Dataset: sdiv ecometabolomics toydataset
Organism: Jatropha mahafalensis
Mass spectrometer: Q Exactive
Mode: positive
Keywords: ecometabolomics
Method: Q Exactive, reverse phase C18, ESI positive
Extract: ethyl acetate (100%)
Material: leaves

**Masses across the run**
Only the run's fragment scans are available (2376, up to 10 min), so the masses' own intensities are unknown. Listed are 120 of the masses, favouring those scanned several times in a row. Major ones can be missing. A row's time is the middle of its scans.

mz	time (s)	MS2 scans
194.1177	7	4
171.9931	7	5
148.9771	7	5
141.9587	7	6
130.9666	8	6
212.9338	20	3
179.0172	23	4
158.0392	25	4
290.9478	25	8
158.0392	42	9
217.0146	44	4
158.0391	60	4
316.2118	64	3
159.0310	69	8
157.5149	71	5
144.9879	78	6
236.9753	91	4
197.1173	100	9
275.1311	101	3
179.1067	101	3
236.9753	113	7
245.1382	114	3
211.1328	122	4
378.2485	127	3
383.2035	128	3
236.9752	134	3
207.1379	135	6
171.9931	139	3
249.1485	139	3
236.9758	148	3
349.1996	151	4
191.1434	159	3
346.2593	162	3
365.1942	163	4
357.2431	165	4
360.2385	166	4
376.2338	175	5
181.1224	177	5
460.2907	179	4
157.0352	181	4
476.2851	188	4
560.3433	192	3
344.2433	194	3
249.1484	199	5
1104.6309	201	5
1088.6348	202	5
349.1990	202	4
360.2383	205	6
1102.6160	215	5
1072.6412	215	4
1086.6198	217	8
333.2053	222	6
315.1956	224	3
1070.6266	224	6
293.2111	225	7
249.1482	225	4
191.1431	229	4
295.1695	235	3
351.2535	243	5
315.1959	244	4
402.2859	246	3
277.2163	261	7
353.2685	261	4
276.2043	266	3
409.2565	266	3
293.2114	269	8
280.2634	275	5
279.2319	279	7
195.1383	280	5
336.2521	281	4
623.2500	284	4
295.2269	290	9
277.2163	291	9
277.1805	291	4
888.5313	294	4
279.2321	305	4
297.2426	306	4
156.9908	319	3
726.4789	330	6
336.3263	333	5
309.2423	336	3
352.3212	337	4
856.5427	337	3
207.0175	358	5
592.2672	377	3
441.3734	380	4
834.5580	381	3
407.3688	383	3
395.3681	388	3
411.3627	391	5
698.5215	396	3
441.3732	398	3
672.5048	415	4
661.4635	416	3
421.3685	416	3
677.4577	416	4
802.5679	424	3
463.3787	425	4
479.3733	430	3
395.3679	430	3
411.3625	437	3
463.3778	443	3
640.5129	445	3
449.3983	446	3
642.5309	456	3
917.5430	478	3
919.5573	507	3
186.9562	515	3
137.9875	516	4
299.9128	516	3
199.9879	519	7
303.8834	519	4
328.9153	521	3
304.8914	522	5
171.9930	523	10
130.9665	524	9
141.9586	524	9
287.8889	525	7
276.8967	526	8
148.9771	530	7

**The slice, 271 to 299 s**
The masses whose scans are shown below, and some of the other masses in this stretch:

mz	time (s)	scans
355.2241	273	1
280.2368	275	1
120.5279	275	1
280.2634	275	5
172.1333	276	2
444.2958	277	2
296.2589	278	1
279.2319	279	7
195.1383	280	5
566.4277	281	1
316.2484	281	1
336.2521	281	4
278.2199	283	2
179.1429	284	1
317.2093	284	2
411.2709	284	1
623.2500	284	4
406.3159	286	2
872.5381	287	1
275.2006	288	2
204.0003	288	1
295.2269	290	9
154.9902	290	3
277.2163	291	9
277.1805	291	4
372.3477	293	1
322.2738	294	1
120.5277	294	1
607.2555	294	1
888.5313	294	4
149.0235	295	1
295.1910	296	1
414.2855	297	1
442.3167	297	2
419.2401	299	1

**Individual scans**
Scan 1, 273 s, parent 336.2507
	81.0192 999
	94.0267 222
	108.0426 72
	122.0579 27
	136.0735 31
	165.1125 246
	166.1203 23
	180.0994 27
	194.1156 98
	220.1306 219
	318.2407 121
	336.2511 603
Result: Ion C18H35NNaO3+, likely [M+Na]+ of C18H35NO3; structure open.
Peaks: 336.2511 C18H35NNaO3+ (precursor); 318.2407 C18H33NNaO2+ (H2O lost); 220.1306 C11H19NNaO2+; 194.1156 C9H17NNaO2+; 108.0426 C4H7NNaO+; 94.0267 C3H5NNaO+

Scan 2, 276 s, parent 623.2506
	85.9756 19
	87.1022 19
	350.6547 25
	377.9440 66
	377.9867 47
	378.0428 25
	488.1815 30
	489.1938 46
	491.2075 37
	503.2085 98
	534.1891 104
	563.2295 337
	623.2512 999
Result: Ion formula probably C35H35N4O7+. A better scan would help confirm this.
Peaks: 623.2512 C35H35N4O7+ (precursor); 563.2295 C33H31N4O5+ (C2H4O2 lost); 534.1891 C31H26N4O5+•; 488.1815 C27H26N3O6+
Ranked candidates for C35H34N4O7 [M+H]+: 10% CCC1=C(C)c2cc3nc(cc4[nH]c(c5c6[nH]c(cc1n2)c(C)c6C(=O)OC5=O)C(CCC(=O)OC)C4C)C(C)=C3C=CC(=O)O; 5% C=CC1=C(C)C2=NC1=CC1=NC(=CC3=NC4=C(C5=NC(=C2)C(C)C5CCC(=O)O)C(O)(C(=O)OC)OC(=O)C4=C3C)C(CC)=C1C (in silico); 85% other

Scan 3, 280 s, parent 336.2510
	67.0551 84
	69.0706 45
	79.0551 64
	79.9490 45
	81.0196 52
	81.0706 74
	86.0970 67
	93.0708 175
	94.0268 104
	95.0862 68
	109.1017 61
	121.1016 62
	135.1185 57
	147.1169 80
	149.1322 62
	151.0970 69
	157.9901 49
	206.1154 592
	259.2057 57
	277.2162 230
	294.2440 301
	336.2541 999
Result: Ion C18H35NNaO3+, likely [M+Na]+ of C18H35NO3; structure open. A better scan would help confirm this.
Peaks: 336.2541 C18H35NNaO3+ (precursor); 294.2440 C18H32NO2+; 259.2057 C18H27O+; 206.1154 C10H17NNaO2+; 149.1322 C11H17+; 147.1169 C11H15+; 109.1017 C8H13+; 95.0862 C7H11+; 94.0268 C3H5NNaO+; 93.0708 C7H9+; 86.0970 C5H12N+; 81.0706 C6H9+; 79.0551 C6H7+; 69.0706 C5H9+; 67.0551 C5H7+

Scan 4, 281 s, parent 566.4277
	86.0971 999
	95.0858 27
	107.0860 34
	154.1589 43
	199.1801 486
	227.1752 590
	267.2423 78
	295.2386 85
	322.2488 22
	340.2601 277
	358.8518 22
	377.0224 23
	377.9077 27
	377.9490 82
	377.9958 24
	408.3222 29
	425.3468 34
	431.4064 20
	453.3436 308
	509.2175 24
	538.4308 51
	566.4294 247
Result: Ion C30H56N5O5+, likely [M+H]+ of C30H55N5O5; structure open. Class: Carboxylic acids and derivatives.
Peaks: 566.4294 C30H56N5O5+ (precursor); 453.3436 C24H45N4O4+; 340.2601 C18H34N3O3+; 295.2386 C17H31N2O2+; 154.1589 C10H20N+; 86.0971 C5H12N+
Ranked candidates for C30H55N5O5 [M+H]+: 19% CC(C)CC1NC(=O)C(CC(C)C)NC(=O)C(CC(C)C)NC(=O)C(CC(C)C)NC(=O)C(CC(C)C)NC1=O; 13% Viscumamide, CCC(C)C1NC(=O)C(CC(C)C)NC(=O)C(C(C)CC)NC(=O)C(CC(C)C)NC(=O)C(CC(C)C)NC1=O; 7% Clavatustide C, CCC(C)C1NC(=O)C(CC(C)C)NC(=O)C(CC(C)C)NC(=O)C(CC(C)C)NC(=O)C(C(C)CC)NC1=O; 7% Cyclo-(L-Ile-Leu-Leu-Leu-Leu), CCC(C)C1NC(=O)C(CC(C)C)NC(=O)C(CC(C)C)NC(=O)C(CC(C)C)NC(=O)C(CC(C)C)NC1=O; 54% other

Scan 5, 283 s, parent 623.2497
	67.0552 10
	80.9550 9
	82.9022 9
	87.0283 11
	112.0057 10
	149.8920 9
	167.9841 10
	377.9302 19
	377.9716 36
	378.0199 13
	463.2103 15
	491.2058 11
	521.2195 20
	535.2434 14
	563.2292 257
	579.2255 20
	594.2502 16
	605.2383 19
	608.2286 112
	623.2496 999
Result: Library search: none. Candidate ion formulas, none certain: C32H41ClN2NaO7+, score 0.32. Losses from the precursor: C2H4O2 to 563.2292.

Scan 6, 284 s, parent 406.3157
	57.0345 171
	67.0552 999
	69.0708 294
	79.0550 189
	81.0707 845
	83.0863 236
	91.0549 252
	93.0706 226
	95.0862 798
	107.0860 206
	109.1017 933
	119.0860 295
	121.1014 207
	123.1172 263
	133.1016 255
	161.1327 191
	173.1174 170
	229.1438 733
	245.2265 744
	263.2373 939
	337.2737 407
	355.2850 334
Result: Ion C21H44NO6+, likely [M+NH4]+ of C21H40O6; structure open.
Peaks: 263.2373 C18H31O+; 245.2265 C18H29+; 173.1174 C9H17O3+; 161.1327 C12H17+; 123.1172 C9H15+; 119.0860 C9H11+; 109.1017 C8H13+; 107.0860 C8H11+; 95.0862 C7H11+; 93.0706 C7H9+; 91.0549 C7H7+; 83.0863 C6H11+; 81.0707 C6H9+; 79.0550 C6H7+; 69.0708 C5H9+; 67.0552 C5H7+; 57.0345 C3H5O+

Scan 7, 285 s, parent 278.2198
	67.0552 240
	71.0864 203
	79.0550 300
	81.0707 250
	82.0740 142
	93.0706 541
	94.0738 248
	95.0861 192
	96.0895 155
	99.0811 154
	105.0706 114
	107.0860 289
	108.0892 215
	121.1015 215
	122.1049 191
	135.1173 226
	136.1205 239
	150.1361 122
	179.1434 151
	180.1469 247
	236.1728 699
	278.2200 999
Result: Composition C18H29O2+; not identified further. What was isolated is the M+1 isotope of that ion.

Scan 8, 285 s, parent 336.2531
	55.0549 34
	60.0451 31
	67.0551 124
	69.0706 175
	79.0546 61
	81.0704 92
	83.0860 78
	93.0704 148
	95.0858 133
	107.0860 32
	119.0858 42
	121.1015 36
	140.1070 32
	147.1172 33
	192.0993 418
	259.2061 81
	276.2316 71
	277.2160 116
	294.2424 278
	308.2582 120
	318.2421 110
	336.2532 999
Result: Composition C20H34NO3+; not identified further.
Peaks: 336.2532 C20H34NO3+ (precursor); 308.2582 C19H34NO2+ (CO lost); 294.2424 C18H32NO2+ (C2H2O lost); 277.2160 C18H29O2+ (C2H5NO lost); 259.2061 C18H27O+ (C2H7NO2 lost); 147.1172 C11H15+; 140.1070 C8H14NO+; 119.0858 C9H11+; 107.0860 C8H11+; 95.0858 C7H11+; 93.0704 C7H9+; 83.0860 C6H11+; 81.0704 C6H9+; 79.0546 C6H7+; 69.0706 C5H9+; 67.0551 C5H7+; 60.0451 C2H6NO+; 55.0549 C4H7+

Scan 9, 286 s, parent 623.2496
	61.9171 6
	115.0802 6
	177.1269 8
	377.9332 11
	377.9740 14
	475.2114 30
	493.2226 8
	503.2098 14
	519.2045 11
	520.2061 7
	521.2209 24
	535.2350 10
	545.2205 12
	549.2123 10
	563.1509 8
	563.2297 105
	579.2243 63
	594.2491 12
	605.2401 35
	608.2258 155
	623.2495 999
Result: Best formula C34H38O11 as [M+H]+; not identified further.
Peaks: 623.2495 C34H39O11+ (precursor); 608.2258 C33H36O11+•; 605.2401 C34H37O10+ (H2O lost); 579.2243 C32H35O10+ (C2H4O lost); 563.2297 C32H35O9+ (C2H4O2 lost); 549.2123 C31H33O9+ (C3H6O2 lost); 545.2205 C32H33O8+ (C2H6O3 lost); 535.2350 C31H35O8+ (C3H4O3 lost); 521.2209 C30H33O8+; 519.2045 C30H31O8+; 503.2098 C30H31O7+; 493.2226 C29H33O7+; 475.2114 C29H31O6+

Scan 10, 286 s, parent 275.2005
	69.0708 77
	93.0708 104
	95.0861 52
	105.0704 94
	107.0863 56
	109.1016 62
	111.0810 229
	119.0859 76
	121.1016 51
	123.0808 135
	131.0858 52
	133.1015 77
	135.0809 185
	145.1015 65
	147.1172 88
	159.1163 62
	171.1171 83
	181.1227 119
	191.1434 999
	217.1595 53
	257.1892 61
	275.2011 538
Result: Composition C18H27O2+; not identified further.
Peaks: 275.2011 C18H27O2+ (precursor); 217.1595 C15H21O+ (C3H6O lost); 191.1434 C13H19O+ (C5H8O lost); 181.1227 C11H17O2+ (C7H10 lost); 171.1171 C13H15+; 147.1172 C11H15+; 145.1015 C11H13+; 135.0809 C9H11O+; 131.0858 C10H11+; 123.0808 C8H11O+; 119.0859 C9H11+; 111.0810 C7H11O+; 109.1016 C8H13+; 107.0863 C8H11+; 105.0704 C8H9+; 95.0861 C7H11+; 93.0708 C7H9+; 69.0708 C5H9+
Ranked candidates for C18H26O2 [M+H]+: 36% CC(=O)C=CC=C(C)C=CC12OC1(C)CCCC2(C)C; 17% CC(=O)CCC=C(C)C=CC1=C(C)C(=O)CCC1(C)C; 4% CC(=O)CCC=C(C)C=CC1C(C)=CC(=O)CC1(C)C; 4% CC(=O)C=CC1(C)C(C)CCC2(C)C(C)=CC(=O)CC21; 39% other

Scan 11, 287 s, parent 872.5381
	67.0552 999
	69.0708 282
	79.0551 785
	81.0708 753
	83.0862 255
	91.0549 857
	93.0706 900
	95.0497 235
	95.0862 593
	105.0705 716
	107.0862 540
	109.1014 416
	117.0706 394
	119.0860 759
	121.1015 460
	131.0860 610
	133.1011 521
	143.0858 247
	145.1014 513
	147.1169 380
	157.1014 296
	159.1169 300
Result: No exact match. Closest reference: 26-(Hexopyranosyloxy)-1,21-dihydroxy-9,19-cyclolanost-24-en-3-yl hexopyranoside, CC(=CCCC(CO)C1CCC2(C)C3CCC4C(C)(C)C(OC5OC(CO)C(O)C(O)C5O)CC(O)C45CC35CCC12C)COC1OC(CO)C(O)C(O)C1O ([M+NH4]+ 816.5104), shifted by +56.0262 (+C3H4O). 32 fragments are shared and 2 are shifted. That gives C45H74O15 ([M+NH4]+). The formula is firmer than the structure.
Peaks: 159.1169 C12H15+; 157.1014 C12H13+; 147.1169 C11H15+; 145.1014 C11H13+; 143.0858 C11H11+; 131.0860 C10H11+; 119.0860 C9H11+; 117.0706 C9H9+; 109.1014 C8H13+; 107.0862 C8H11+; 105.0705 C8H9+; 95.0862 C7H11+; 95.0497 C6H7O+; 93.0706 C7H9+; 91.0549 C7H7+; 83.0862 C6H11+; 81.0708 C6H9+; 79.0551 C6H7+; 69.0708 C5H9+; 67.0552 C5H7+

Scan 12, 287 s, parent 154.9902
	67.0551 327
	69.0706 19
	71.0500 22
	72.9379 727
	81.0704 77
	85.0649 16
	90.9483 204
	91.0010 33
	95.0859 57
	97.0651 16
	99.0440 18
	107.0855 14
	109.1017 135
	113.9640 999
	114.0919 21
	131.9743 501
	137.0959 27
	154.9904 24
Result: Reads as inorganic or metal-containing ion.

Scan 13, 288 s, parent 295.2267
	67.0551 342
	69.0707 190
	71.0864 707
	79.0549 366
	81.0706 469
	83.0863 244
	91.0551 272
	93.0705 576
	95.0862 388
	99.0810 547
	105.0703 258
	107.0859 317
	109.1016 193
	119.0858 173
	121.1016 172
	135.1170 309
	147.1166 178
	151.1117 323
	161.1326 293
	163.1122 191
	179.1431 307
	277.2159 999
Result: Tentatively the lipid FA 18:3;O (C18H30O3, [M+H]+).
Peaks: 277.2159 C18H29O2+ (H2O lost); 179.1431 C12H19O+; 163.1122 C11H15O+; 161.1326 C12H17+; 151.1117 C10H15O+; 147.1166 C11H15+; 135.1170 C10H15+; 119.0858 C9H11+; 109.1016 C8H13+; 107.0859 C8H11+; 105.0703 C8H9+; 99.0810 C6H11O+; 95.0862 C7H11+; 93.0705 C7H9+; 91.0551 C7H7+; 83.0863 C6H11+; 81.0706 C6H9+; 79.0549 C6H7+; 71.0864 C5H11+; 69.0707 C5H9+; 67.0551 C5H7+

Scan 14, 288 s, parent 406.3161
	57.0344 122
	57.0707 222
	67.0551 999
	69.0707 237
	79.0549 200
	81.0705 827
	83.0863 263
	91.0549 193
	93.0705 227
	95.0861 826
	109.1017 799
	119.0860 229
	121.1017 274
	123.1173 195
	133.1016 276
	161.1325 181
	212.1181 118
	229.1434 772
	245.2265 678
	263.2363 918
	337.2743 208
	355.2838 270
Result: Ion C21H44NO6+, likely [M+NH4]+ of C21H40O6; structure open.
Peaks: 245.2265 C18H29+; 161.1325 C12H17+; 123.1173 C9H15+; 119.0860 C9H11+; 109.1017 C8H13+; 95.0861 C7H11+; 93.0705 C7H9+; 91.0549 C7H7+; 83.0863 C6H11+; 81.0705 C6H9+; 79.0549 C6H7+; 69.0707 C5H9+; 67.0551 C5H7+; 57.0707 C4H9+; 57.0344 C3H5O+

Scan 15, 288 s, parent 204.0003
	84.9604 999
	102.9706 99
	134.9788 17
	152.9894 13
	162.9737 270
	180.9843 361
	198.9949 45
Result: Reads as inorganic or metal-containing ion.

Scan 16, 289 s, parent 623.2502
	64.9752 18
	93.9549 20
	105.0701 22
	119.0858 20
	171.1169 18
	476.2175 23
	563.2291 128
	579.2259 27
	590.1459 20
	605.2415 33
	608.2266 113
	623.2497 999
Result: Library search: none. Candidate ion formulas, none certain: C32H41ClN2NaO7+, score 0.61; C35H35N4O7+, score 0.22. Top candidate: [M+Na]+ of C32H41ClN2O7. If C32H41ClN2NaO7+: assigned product ions: 605.2415 C32H39ClN2NaO6+, 563.2291 C30H37ClN2NaO5+, 476.2175 C24H36ClNNaO5+, 171.1169 C13H15+, 119.0858 C9H11+, 105.0701 C8H9+. Losses from the precursor: H2O to 605.2415, C2H4O2 to 563.2291.

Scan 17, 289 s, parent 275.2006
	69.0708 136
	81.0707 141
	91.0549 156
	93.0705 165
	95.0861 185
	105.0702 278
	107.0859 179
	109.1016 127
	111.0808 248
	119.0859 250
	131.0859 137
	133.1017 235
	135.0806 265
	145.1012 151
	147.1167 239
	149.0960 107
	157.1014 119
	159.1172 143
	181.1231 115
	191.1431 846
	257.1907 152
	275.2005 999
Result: Composition C18H27O2+; not identified further.
Peaks: 275.2005 C18H27O2+ (precursor); 257.1907 C18H25O+ (H2O lost); 191.1431 C13H19O+ (C5H8O lost); 181.1231 C11H17O2+ (C7H10 lost); 159.1172 C12H15+; 157.1014 C12H13+; 149.0960 C10H13O+; 147.1167 C11H15+; 145.1012 C11H13+; 135.0806 C9H11O+; 131.0859 C10H11+; 119.0859 C9H11+; 111.0808 C7H11O+; 109.1016 C8H13+; 107.0859 C8H11+; 105.0702 C8H9+; 95.0861 C7H11+; 93.0705 C7H9+; 91.0549 C7H7+; 81.0707 C6H9+; 69.0708 C5H9+

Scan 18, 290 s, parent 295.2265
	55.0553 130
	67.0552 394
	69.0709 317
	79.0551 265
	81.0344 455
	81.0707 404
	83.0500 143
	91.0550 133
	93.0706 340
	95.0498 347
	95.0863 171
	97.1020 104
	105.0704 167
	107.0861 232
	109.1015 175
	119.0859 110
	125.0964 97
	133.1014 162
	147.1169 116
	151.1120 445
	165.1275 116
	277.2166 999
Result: Tentatively the lipid FA 18:3;O (C18H30O3, [M+H]+).
Peaks: 277.2166 C18H29O2+ (H2O lost); 165.1275 C11H17O+; 151.1120 C10H15O+; 147.1169 C11H15+; 125.0964 C8H13O+; 119.0859 C9H11+; 109.1015 C8H13+; 107.0861 C8H11+; 105.0704 C8H9+; 97.1020 C7H13+; 95.0863 C7H11+; 95.0498 C6H7O+; 93.0706 C7H9+; 91.0550 C7H7+; 83.0500 C5H7O+; 81.0707 C6H9+; 81.0344 C5H5O+; 79.0551 C6H7+; 69.0709 C5H9+; 67.0552 C5H7+; 55.0553 C4H7+

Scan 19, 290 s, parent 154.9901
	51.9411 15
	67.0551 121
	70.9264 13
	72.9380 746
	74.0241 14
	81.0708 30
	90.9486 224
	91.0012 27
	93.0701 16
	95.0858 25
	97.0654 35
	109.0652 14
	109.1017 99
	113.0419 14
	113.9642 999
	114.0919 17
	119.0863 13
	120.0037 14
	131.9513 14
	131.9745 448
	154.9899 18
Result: Reads as inorganic or metal-containing ion.

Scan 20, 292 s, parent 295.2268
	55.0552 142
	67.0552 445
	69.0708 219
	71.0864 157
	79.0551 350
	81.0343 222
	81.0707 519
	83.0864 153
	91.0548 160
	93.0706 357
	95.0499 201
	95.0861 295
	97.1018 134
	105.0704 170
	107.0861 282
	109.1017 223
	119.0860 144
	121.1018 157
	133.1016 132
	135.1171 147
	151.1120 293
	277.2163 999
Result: Tentatively the lipid FA 18:3;O (C18H30O3, [M+H]+).
Peaks: 277.2163 C18H29O2+ (H2O lost); 151.1120 C10H15O+; 135.1171 C10H15+; 119.0860 C9H11+; 109.1017 C8H13+; 107.0861 C8H11+; 105.0704 C8H9+; 97.1018 C7H13+; 95.0861 C7H11+; 95.0499 C6H7O+; 93.0706 C7H9+; 91.0548 C7H7+; 83.0864 C6H11+; 81.0707 C6H9+; 81.0343 C5H5O+; 79.0551 C6H7+; 71.0864 C5H11+; 69.0708 C5H9+; 67.0552 C5H7+; 55.0552 C4H7+

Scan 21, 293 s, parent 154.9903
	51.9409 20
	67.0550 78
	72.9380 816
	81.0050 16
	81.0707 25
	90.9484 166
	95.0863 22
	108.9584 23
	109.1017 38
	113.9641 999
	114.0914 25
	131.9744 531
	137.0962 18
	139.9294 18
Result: Reads as inorganic or metal-containing ion.

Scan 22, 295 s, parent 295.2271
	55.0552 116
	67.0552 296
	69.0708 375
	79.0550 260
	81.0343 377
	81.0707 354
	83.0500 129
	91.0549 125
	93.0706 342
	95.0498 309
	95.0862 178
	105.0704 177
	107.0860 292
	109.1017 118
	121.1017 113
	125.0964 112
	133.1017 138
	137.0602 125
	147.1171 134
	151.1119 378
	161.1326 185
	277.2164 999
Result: Tentatively the lipid FA 18:3;O (C18H30O3, [M+H]+).
Peaks: 277.2164 C18H29O2+ (H2O lost); 161.1326 C12H17+; 151.1119 C10H15O+; 147.1171 C11H15+; 137.0602 C8H9O2+; 125.0964 C8H13O+; 109.1017 C8H13+; 107.0860 C8H11+; 105.0704 C8H9+; 95.0862 C7H11+; 95.0498 C6H7O+; 93.0706 C7H9+; 91.0549 C7H7+; 83.0500 C5H7O+; 81.0707 C6H9+; 81.0343 C5H5O+; 79.0550 C6H7+; 69.0708 C5H9+; 67.0552 C5H7+; 55.0552 C4H7+

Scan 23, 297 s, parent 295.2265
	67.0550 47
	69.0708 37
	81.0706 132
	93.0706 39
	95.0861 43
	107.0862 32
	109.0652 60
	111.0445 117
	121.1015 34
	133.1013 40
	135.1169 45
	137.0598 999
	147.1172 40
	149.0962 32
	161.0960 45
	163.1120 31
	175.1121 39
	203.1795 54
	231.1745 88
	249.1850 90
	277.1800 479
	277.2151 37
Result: Composition C18H31O3+; not identified further.
Peaks: 249.1850 C16H25O2+ (C2H6O lost); 231.1745 C16H23O+; 203.1795 C15H23+ (C3H8O3 lost); 161.0960 C11H13O+; 147.1172 C11H15+; 137.0598 C8H9O2+; 135.1169 C10H15+; 111.0445 C6H7O2+; 109.0652 C7H9O+; 95.0861 C7H11+; 81.0706 C6H9+; 67.0550 C5H7+

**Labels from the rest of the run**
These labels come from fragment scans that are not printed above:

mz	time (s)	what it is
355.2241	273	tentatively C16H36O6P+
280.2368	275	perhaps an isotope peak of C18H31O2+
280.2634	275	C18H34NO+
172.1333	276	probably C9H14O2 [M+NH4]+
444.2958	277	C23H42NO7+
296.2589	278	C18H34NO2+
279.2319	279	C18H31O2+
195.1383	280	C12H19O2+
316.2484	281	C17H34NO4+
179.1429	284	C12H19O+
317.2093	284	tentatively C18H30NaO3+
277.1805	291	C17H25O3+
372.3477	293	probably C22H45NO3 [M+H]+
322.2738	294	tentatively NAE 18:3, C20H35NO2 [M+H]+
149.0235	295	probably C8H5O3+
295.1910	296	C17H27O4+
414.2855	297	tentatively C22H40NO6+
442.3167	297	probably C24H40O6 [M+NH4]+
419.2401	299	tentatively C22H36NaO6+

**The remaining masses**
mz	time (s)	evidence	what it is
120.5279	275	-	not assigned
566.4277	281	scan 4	probably C30H55N5O5 [M+H]+
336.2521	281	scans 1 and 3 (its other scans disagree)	probably C18H35NO3 [M+Na]+
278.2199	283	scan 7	perhaps an isotope peak of C18H29O2+
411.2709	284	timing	probably [M+Na]+ of the molecule that gives 406.3159 (C21H40O6)
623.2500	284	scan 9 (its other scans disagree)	probably C34H38O11 [M+H]+
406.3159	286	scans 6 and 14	probably C21H40O6 [M+NH4]+
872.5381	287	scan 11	probably C45H74O15 [M+NH4]+
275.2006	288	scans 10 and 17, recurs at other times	C18H27O2+ (perhaps background, or a peak's tail)
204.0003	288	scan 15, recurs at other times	probably an inorganic or metal-containing ion (perhaps background, or a peak's tail)
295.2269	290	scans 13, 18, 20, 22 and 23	tentatively FA 18:3;O, C18H30O3 [M+H]+
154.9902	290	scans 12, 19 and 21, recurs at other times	probably an inorganic or metal-containing ion (perhaps background, or a peak's tail)
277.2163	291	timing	probably [M+H-H2O]+ of the molecule that gives 295.2269 (tentatively FA 18:3;O)
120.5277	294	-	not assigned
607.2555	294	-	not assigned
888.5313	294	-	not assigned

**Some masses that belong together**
- At 286 s, 2 masses probably come from one molecule, C21H40O6: 406.3159 [M+NH4]+ and 411.2709 [M+Na]+.
- At 290 s, 2 masses probably come from one molecule, tentatively FA 18:3;O (C18H30O3): 295.2269 [M+H]+ and 277.2163 [M+H-H2O]+.